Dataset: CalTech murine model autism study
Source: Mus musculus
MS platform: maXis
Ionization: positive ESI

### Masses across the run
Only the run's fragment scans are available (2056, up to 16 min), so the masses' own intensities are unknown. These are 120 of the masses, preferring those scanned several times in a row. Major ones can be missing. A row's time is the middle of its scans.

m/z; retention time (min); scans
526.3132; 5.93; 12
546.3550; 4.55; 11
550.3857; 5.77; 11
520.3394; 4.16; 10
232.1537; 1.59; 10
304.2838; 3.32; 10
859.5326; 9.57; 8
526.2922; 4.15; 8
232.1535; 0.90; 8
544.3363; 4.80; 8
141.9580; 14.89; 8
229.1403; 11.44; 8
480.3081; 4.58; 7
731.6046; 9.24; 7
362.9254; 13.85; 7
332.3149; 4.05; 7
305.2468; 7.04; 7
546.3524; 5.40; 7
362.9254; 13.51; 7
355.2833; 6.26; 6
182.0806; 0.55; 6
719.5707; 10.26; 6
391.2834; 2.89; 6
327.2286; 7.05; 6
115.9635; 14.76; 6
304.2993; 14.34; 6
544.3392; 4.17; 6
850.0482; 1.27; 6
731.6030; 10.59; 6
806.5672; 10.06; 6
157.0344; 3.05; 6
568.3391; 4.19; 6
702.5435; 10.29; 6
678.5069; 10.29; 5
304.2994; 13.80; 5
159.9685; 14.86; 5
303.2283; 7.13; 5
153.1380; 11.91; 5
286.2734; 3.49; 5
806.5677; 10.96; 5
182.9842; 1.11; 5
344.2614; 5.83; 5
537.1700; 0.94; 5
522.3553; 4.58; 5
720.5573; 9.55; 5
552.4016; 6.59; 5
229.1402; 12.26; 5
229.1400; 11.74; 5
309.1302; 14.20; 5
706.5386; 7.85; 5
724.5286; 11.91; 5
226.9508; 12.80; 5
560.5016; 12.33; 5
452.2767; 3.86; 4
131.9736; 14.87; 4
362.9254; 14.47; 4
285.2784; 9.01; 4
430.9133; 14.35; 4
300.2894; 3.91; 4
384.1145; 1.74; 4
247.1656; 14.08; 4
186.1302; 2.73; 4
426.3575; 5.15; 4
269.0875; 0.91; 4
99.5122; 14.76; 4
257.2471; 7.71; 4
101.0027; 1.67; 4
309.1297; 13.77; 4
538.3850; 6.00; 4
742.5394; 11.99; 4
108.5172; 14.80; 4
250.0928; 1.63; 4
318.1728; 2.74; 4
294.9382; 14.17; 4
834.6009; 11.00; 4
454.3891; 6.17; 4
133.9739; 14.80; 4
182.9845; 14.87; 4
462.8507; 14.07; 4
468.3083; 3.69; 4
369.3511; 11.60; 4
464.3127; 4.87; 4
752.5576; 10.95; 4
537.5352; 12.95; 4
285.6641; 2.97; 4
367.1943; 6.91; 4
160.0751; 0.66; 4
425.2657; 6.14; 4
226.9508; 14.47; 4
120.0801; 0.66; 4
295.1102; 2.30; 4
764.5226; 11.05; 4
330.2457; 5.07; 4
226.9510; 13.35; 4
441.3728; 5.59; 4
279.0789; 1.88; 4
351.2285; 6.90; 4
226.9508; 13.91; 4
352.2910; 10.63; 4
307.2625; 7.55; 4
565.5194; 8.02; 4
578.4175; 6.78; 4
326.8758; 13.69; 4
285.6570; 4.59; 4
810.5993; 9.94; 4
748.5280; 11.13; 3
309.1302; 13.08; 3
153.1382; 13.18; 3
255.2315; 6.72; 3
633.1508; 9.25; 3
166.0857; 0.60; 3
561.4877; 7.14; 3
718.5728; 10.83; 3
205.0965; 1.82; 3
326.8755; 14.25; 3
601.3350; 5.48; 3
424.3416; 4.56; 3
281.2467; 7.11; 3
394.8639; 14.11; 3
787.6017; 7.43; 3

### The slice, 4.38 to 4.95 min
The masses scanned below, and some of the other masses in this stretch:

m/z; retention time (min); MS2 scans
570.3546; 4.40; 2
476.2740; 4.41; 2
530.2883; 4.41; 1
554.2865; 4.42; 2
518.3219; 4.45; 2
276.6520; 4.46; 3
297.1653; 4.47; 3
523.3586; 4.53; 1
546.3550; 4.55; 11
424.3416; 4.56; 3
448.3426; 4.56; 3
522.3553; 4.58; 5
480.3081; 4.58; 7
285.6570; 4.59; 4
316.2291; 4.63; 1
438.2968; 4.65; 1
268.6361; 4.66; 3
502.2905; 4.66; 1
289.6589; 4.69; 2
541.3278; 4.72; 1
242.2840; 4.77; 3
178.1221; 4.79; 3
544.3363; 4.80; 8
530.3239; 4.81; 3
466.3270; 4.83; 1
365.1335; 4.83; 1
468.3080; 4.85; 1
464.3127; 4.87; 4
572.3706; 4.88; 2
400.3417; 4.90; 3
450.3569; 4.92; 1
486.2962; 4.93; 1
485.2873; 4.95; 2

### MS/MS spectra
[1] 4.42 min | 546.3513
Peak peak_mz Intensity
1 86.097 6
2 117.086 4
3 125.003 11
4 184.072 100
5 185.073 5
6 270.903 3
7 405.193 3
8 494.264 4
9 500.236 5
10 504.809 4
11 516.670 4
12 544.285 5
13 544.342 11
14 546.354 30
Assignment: Ion formula probably C28H53NO7P+. This scan alone may not settle the call.
Annotated peaks:
- 184.072 C5H15NO4P+
- 546.354 C28H53NO7P+ (precursor)

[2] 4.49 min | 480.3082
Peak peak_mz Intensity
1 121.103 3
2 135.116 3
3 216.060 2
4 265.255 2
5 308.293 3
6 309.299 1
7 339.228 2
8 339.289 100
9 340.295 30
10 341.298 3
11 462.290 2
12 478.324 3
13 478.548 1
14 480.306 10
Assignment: Lipid: LPE 18:1 (C23H46NO7P, [M+H]+). Double-bond position and branching are not determined.
Annotated peaks:
- 339.289 C21H39O3+ (loss of C2H8NO4P)
- 480.306 C23H47NO7P+ (precursor)

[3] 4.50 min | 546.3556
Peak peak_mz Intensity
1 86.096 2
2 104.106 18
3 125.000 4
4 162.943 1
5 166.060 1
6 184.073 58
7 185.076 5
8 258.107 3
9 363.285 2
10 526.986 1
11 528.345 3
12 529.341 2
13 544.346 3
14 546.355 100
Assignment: Fragments are those of a lysophosphatidylcholine. Mass fits LPC 20:3, C28H52NO7P, as [M+H]+. Double-bond position and branching are not determined.
Annotated peaks:
- 86.096 C5H12N+
- 104.106 C5H14NO+
- 125.000 C2H6O4P+
- 184.073 C5H15NO4P+
- 528.345 C28H51NO6P+ (loss of H2O)
- 546.355 C28H53NO7P+ (precursor)

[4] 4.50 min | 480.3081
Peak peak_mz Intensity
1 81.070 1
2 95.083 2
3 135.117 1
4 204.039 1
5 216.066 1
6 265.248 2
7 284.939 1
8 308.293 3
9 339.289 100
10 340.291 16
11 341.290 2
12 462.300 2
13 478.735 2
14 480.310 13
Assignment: [M+H]+ of LPE 18:1, C23H46NO7P (rule-based lipid annotation).
Annotated peaks:
- 339.289 C21H39O3+ (loss of C2H8NO4P)
- 480.310 C23H47NO7P+ (precursor)

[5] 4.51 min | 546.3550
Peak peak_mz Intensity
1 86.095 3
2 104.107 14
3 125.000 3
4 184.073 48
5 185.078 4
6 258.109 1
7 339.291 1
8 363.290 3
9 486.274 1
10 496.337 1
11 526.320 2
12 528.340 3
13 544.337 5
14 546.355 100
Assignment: Lipid: LPC 20:3 (C28H52NO7P, [M+H]+). The chain is known only by its carbons and double bonds.
Annotated peaks:
- 86.095 C5H12N+
- 104.107 C5H14NO+
- 125.000 C2H6O4P+
- 184.073 C5H15NO4P+
- 528.340 C28H51NO6P+ (loss of H2O)
- 546.355 C28H53NO7P+ (precursor)

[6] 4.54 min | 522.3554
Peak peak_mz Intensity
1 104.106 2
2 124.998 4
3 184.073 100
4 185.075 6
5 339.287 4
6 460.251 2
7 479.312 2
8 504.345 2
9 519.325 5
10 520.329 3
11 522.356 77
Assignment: LPC 18:1, C26H52NO7P, [M+H]+; lysophosphatidylcholine by its class-specific fragments.
Annotated peaks:
- 184.073 C5H15NO4P+
- 339.287 C21H39O3+ (loss of C5H14NO4P)
- 522.356 C26H53NO7P+ (precursor)

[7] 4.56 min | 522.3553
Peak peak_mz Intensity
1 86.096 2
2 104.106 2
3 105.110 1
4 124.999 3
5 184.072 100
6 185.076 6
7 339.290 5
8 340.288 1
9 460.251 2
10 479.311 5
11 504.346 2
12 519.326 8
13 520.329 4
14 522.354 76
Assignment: LPC 18:1, C26H52NO7P, [M+H]+; lysophosphatidylcholine by its class-specific fragments.
Annotated peaks:
- 184.072 C5H15NO4P+
- 479.311 C24H48O7P+ (loss of C2H5N)
- 522.354 C26H53NO7P+ (precursor)

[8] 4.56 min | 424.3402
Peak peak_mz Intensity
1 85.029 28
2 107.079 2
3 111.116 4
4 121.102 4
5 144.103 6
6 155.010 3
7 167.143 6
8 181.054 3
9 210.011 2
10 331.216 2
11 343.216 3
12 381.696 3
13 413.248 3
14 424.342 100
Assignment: Ion formula C25H46NO4+; adduct and structure open. Likely class: Fatty Acyls.
Annotated peaks:
- 85.029 C4H5O2+
- 111.116 C8H15+
- 167.143 C11H19O+
- 424.342 C25H46NO4+ (precursor)

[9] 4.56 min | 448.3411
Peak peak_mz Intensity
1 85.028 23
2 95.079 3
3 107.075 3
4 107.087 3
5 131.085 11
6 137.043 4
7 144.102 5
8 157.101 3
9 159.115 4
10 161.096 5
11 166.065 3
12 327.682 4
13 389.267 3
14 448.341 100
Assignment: CAR 20:4, C27H45NO4, [M+H]+; acylcarnitine by its class-specific fragments. Double-bond position and branching are not determined.
Annotated peaks:
- 85.028 C4H5O2+
- 131.085 C10H11+
- 144.102 C7H14NO2+
- 157.101 C12H13+
- 166.065 C12H8N+
- 389.267 C24H37O4+ (loss of C3H9N)
- 448.341 C27H46NO4+ (precursor)

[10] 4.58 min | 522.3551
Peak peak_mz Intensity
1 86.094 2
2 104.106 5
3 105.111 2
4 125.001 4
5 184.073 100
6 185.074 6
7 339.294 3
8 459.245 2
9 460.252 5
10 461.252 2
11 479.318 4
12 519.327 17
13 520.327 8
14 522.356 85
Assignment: [M+H]+ of LPC 18:1, C26H52NO7P (rule-based lipid annotation).
Annotated peaks:
- 104.106 C5H14NO+
- 184.073 C5H15NO4P+
- 522.356 C26H53NO7P+ (precursor)

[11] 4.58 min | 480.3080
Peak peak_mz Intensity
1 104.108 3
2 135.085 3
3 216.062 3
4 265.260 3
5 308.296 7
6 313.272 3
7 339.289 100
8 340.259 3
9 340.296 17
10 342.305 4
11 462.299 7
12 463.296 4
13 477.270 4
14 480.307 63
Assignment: lysophosphatidylethanolamine; LPE 18:1; C23H46NO7P; [M+H]+. Double-bond position and branching are not determined.
Annotated peaks:
- 339.289 C21H39O3+ (loss of C2H8NO4P)
- 480.307 C23H47NO7P+ (precursor)

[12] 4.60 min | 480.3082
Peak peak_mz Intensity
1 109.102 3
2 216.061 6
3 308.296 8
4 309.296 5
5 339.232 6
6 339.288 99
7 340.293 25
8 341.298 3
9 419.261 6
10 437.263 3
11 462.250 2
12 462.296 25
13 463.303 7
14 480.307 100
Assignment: LPE 18:1, C23H46NO7P, [M+H]+; lysophosphatidylethanolamine by its class-specific fragments. Double-bond position and branching are not determined.
Annotated peaks:
- 339.288 C21H39O3+ (loss of C2H8NO4P)
- 462.296 C23H45NO6P+ (loss of H2O)
- 480.307 C23H47NO7P+ (precursor)

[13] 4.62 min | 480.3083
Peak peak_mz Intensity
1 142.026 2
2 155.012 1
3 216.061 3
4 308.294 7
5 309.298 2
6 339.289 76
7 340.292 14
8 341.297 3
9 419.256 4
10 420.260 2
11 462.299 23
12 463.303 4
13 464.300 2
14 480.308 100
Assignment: Lipid: LPE 18:1 (C23H46NO7P, [M+H]+).
Annotated peaks:
- 216.061 C5H15NO6P+
- 308.294 C20H38NO+ (loss of C3H9O6P)
- 339.289 C21H39O3+ (loss of C2H8NO4P)
- 419.256 C21H40O6P+ (loss of C2H7NO)
- 480.308 C23H47NO7P+ (precursor)

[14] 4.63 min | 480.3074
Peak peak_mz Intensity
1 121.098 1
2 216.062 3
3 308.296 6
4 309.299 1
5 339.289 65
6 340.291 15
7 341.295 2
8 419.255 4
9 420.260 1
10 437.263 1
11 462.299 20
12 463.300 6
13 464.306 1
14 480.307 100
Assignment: Fragments are those of a lysophosphatidylethanolamine. Mass fits LPE 18:1, C23H46NO7P, as [M+H]+. The chain is known only by its carbons and double bonds.
Annotated peaks:
- 216.062 C5H15NO6P+
- 339.289 C21H39O3+ (loss of C2H8NO4P)
- 419.255 C21H40O6P+ (loss of C2H7NO)
- 480.307 C23H47NO7P+ (precursor)

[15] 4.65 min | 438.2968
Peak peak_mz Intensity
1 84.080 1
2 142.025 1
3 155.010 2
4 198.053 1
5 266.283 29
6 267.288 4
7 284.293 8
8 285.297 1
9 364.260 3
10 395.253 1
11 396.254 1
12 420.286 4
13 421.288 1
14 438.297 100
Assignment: C21H44NO6P, seen as [M+H]+: LPE O-16:1. Class: ether lysophosphatidylethanolamine.
Annotated peaks:
- 84.080 C5H10N+
- 142.025 C2H9NO4P+
- 155.010 C3H8O5P+
- 198.053 C5H13NO5P+
- 266.283 C18H36N+ (loss of C3H9O6P)
- 284.293 C18H38NO+ (loss of C3H7O5P)
- 364.260 C18H39NO4P+ (loss of C3H6O2)
- 420.286 C21H43NO5P+ (loss of H2O)
- 438.297 C21H45NO6P+ (precursor)

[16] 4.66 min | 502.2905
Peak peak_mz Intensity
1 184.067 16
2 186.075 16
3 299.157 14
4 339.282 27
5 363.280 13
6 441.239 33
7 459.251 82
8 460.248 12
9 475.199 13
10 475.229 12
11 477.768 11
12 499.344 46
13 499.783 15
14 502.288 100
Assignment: Comes out with scan 2, and together they fit one molecule, C23H46NO7P, as [M+H]+ there and [M+Na]+ here. That would make the ion C23H46NNaO7P+.

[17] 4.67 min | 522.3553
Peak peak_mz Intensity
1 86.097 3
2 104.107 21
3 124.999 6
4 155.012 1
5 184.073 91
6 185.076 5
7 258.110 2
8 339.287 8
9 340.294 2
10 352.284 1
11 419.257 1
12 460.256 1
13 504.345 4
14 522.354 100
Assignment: LPC 18:1, C26H52NO7P, [M+H]+; lysophosphatidylcholine by its class-specific fragments. The chain is known only by its carbons and double bonds.
Annotated peaks:
- 104.107 C5H14NO+
- 124.999 C2H6O4P+
- 184.073 C5H15NO4P+
- 339.287 C21H39O3+ (loss of C5H14NO4P)
- 504.345 C26H51NO6P+ (loss of H2O)
- 522.354 C26H53NO7P+ (precursor)

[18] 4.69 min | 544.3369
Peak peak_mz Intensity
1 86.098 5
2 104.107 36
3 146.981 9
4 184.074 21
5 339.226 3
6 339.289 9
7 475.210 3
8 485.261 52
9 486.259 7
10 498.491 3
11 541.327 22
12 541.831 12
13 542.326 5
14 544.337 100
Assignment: C26H52NNaO7P+; most likely C26H52NO7P as [M+Na]+. No structure assigned. Likely class: Glycerophospholipids.
Annotated peaks:
- 104.107 C5H14NO+
- 146.981 C2H5NaO4P+
- 184.074 C5H15NO4P+
- 339.226 C16H36O5P+
- 339.289 C21H39O3+
- 485.261 C23H43NaO7P+ (loss of C3H9N)
- 486.259 C22H42NNaO7P+ (loss of C4H10)
- 544.337 C26H52NNaO7P+ (precursor)

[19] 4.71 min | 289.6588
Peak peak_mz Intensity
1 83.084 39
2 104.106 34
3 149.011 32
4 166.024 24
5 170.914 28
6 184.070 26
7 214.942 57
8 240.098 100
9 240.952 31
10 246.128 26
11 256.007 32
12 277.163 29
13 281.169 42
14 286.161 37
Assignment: Unknown.

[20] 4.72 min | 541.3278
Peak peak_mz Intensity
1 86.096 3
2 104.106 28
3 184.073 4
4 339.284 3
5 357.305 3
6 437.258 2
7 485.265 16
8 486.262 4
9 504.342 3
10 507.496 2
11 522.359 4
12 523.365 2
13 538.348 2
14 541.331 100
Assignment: Neutral losses: C4H8 to 485.265. By mass alone: 104.106 C5H14NO+, 86.096 C5H12N+. Commonly read as 104.106 (choline), though other structures fit.

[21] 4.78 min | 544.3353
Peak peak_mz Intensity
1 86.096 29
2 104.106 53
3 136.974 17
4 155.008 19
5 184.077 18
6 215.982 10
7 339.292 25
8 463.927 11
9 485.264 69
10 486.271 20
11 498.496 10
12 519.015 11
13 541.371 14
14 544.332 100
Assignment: C26H52NNaO7P+; most likely C26H52NO7P as [M+Na]+. No structure assigned. Likely class: Glycerophospholipids.
Annotated peaks:
- 86.096 C5H12N+
- 104.106 C5H14NO+
- 339.292 C24H37N+•
- 485.264 C23H43NaO7P+ (loss of C3H9N)
- 544.332 C26H52NNaO7P+ (precursor)

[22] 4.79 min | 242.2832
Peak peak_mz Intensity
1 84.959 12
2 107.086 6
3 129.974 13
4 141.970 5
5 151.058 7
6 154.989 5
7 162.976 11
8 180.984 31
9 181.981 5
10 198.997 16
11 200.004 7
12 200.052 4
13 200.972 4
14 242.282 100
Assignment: Ion formula probably C16H36N+. This scan alone may not settle the call.

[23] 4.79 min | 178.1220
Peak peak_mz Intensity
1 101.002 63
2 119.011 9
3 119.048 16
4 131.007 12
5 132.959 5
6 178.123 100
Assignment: Ion formula probably C11H16NO+.

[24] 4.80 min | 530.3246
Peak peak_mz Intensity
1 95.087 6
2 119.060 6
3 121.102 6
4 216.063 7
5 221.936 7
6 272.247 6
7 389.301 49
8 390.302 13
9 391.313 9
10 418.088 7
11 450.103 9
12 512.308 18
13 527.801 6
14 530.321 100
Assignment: LPE 22:4, C27H48NO7P, [M+H]+; lysophosphatidylethanolamine by its class-specific fragments. Double-bond position and branching are not determined.
Annotated peaks:
- 216.063 C5H15NO6P+
- 389.301 C25H41O3+ (loss of C2H8NO4P)
- 530.321 C27H49NO7P+ (precursor)

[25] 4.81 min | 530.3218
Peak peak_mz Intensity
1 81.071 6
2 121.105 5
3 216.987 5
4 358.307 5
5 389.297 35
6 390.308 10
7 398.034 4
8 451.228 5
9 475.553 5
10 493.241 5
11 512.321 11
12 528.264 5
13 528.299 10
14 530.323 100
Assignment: Tentatively the lipid LPE 22:4 (C27H48NO7P, [M+H]+).

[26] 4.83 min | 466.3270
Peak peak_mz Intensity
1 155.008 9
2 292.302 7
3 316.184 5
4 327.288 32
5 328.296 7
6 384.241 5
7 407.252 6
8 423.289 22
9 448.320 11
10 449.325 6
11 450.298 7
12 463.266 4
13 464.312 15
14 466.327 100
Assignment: Ion formula probably C23H49NO6P+. This scan alone may not settle the call.

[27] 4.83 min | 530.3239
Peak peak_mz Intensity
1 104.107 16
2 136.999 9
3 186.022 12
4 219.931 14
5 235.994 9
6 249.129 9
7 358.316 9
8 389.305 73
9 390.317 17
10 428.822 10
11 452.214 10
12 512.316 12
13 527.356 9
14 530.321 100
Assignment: Fragments are those of a lysophosphatidylethanolamine. Mass fits LPE 22:4, C27H48NO7P, as [M+H]+.
Annotated peaks:
- 136.999 C3H6O4P+
- 235.994 C6H7NO7P+
- 389.305 C25H41O3+ (loss of C2H8NO4P)
- 530.321 C27H49NO7P+ (precursor)

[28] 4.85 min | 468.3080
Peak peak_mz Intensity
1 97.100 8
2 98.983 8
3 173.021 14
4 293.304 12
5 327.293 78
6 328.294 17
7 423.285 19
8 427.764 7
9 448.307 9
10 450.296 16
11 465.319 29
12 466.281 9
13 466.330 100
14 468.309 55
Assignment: Ion formula probably C22H47NO7P+.

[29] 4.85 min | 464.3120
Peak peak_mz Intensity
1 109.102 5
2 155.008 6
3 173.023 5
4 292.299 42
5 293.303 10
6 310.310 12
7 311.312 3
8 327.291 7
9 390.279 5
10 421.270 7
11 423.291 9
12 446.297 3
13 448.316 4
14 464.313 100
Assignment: Likely the lipid LPE O-18:2 (C23H46NO6P, [M+H]+).
Annotated peaks:
- 292.299 C20H38N+ (loss of C3H9O6P)
- 310.310 C20H40NO+ (loss of C3H7O5P)
- 421.270 C21H42O6P+ (loss of C2H5N)
- 464.313 C23H47NO6P+ (precursor)

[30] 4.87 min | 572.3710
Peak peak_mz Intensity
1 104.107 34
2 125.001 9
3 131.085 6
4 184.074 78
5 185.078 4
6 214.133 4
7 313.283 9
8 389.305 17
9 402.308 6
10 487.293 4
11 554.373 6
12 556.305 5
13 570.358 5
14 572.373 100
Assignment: lysophosphatidylcholine; LPC 22:4; C30H54NO7P; [M+H]+.
Annotated peaks:
- 104.107 C5H14NO+
- 131.085 C10H11+
- 487.293 C29H44O4P+
- 572.373 C30H55NO7P+ (precursor)

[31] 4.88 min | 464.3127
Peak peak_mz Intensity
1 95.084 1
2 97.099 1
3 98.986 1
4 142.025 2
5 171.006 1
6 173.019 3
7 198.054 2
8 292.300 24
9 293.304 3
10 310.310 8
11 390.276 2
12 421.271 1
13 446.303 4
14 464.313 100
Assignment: Level 3: C23H46NO6P | [M+H]+ | LPE O-18:2 or isomer. The chain is known only by its carbons and double bonds. Compound class: ether lysophosphatidylethanolamine.
Annotated peaks:
- 292.300 C20H38N+ (loss of C3H9O6P)
- 310.310 C20H40NO+ (loss of C3H7O5P)
- 390.276 C20H41NO4P+ (loss of C3H6O2)
- 446.303 C23H45NO5P+ (loss of H2O)
- 464.313 C23H47NO6P+ (precursor)

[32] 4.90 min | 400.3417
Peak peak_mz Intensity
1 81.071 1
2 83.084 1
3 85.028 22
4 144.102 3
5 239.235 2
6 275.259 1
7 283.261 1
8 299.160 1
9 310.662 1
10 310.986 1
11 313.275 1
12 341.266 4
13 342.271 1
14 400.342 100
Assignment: CAR 16:0, C23H45NO4, [M+H]+; acylcarnitine by its class-specific fragments.
Annotated peaks:
- 85.028 C4H5O2+
- 144.102 C7H14NO2+
- 239.235 C16H31O+ (loss of C7H15NO3)
- 341.266 C20H37O4+ (loss of C3H9N)
- 400.342 C23H46NO4+ (precursor)

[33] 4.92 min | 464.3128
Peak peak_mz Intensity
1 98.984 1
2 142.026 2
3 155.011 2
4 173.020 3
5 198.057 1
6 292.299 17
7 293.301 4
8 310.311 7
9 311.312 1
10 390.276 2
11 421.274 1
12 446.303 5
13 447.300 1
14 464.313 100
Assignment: [M+H]+ of C23H46NO6P. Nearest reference: LPE O-18:2; the fit is partial. Compound class: ether lysophosphatidylethanolamine.
Annotated peaks:
- 173.020 C3H10O6P+
- 292.299 C20H38N+ (loss of C3H9O6P)
- 310.311 C20H40NO+ (loss of C3H7O5P)
- 390.276 C20H41NO4P+ (loss of C3H6O2)
- 446.303 C23H45NO5P+ (loss of H2O)
- 464.313 C23H47NO6P+ (precursor)

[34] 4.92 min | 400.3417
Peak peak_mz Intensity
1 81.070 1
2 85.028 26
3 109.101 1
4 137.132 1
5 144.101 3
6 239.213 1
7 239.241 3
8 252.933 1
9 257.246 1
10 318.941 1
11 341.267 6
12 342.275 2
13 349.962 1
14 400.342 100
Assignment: Level 3: CAR 16:0 | C23H45NO4 | [M+H]+. Branching and the place of the chain on the backbone are not determined.
Annotated peaks:
- 85.028 C4H5O2+
- 144.101 C7H14NO2+
- 341.267 C20H37O4+ (loss of C3H9N)
- 400.342 C23H46NO4+ (precursor)

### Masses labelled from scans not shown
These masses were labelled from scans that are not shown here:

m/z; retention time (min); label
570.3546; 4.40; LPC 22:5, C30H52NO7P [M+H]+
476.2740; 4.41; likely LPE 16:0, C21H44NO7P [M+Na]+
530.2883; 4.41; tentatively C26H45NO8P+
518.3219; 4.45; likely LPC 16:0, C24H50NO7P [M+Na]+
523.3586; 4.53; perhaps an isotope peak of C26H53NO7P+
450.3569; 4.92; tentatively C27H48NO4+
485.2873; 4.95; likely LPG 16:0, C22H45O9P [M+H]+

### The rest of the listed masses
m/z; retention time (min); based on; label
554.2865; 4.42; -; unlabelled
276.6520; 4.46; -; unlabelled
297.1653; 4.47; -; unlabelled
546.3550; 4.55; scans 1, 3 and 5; LPC 20:3, C28H52NO7P [M+H]+
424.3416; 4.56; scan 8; C25H46NO4+
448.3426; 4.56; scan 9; CAR 20:4, C27H45NO4 [M+H]+
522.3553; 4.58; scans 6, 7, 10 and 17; LPC 18:1, C26H52NO7P [M+H]+
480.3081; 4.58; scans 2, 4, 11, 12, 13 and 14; LPE 18:1, C23H46NO7P [M+H]+
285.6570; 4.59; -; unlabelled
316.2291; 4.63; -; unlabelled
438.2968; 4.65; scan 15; putatively LPE O-16:1, C21H44NO6P [M+H]+
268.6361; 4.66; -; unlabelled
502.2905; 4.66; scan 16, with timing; probably [M+Na]+ of the molecule that gives 480.3081 (LPE 18:1)
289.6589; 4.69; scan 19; unlabelled
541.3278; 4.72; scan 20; unlabelled
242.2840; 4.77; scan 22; tentatively C16H36N+
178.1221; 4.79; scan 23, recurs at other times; tentatively C11H16NO+ (perhaps background, or a peak's tail)
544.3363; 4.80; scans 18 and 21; probably C26H52NO7P [M+Na]+
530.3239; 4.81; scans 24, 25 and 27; LPE 22:4, C27H48NO7P [M+H]+
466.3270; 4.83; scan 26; tentatively C23H49NO6P+
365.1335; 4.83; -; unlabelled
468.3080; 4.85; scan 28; tentatively C22H47NO7P+
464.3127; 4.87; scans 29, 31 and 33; likely LPE O-18:2, C23H46NO6P [M+H]+
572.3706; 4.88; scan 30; LPC 22:4, C30H54NO7P [M+H]+
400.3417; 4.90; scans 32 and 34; CAR 16:0, C23H45NO4 [M+H]+
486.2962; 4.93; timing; probably [M+Na]+ of the molecule that gives 464.3127 (likely LPE O-18:2)

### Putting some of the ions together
- At 4.58 min, 2 masses probably come from one molecule, LPE 18:1 (C23H46NO7P): 480.3081 [M+H]+ and 502.2905 [M+Na]+.
- At 4.87 min, 2 masses probably come from one molecule, likely LPE O-18:2 (C23H46NO6P): 464.3127 [M+H]+ and 486.2962 [M+Na]+.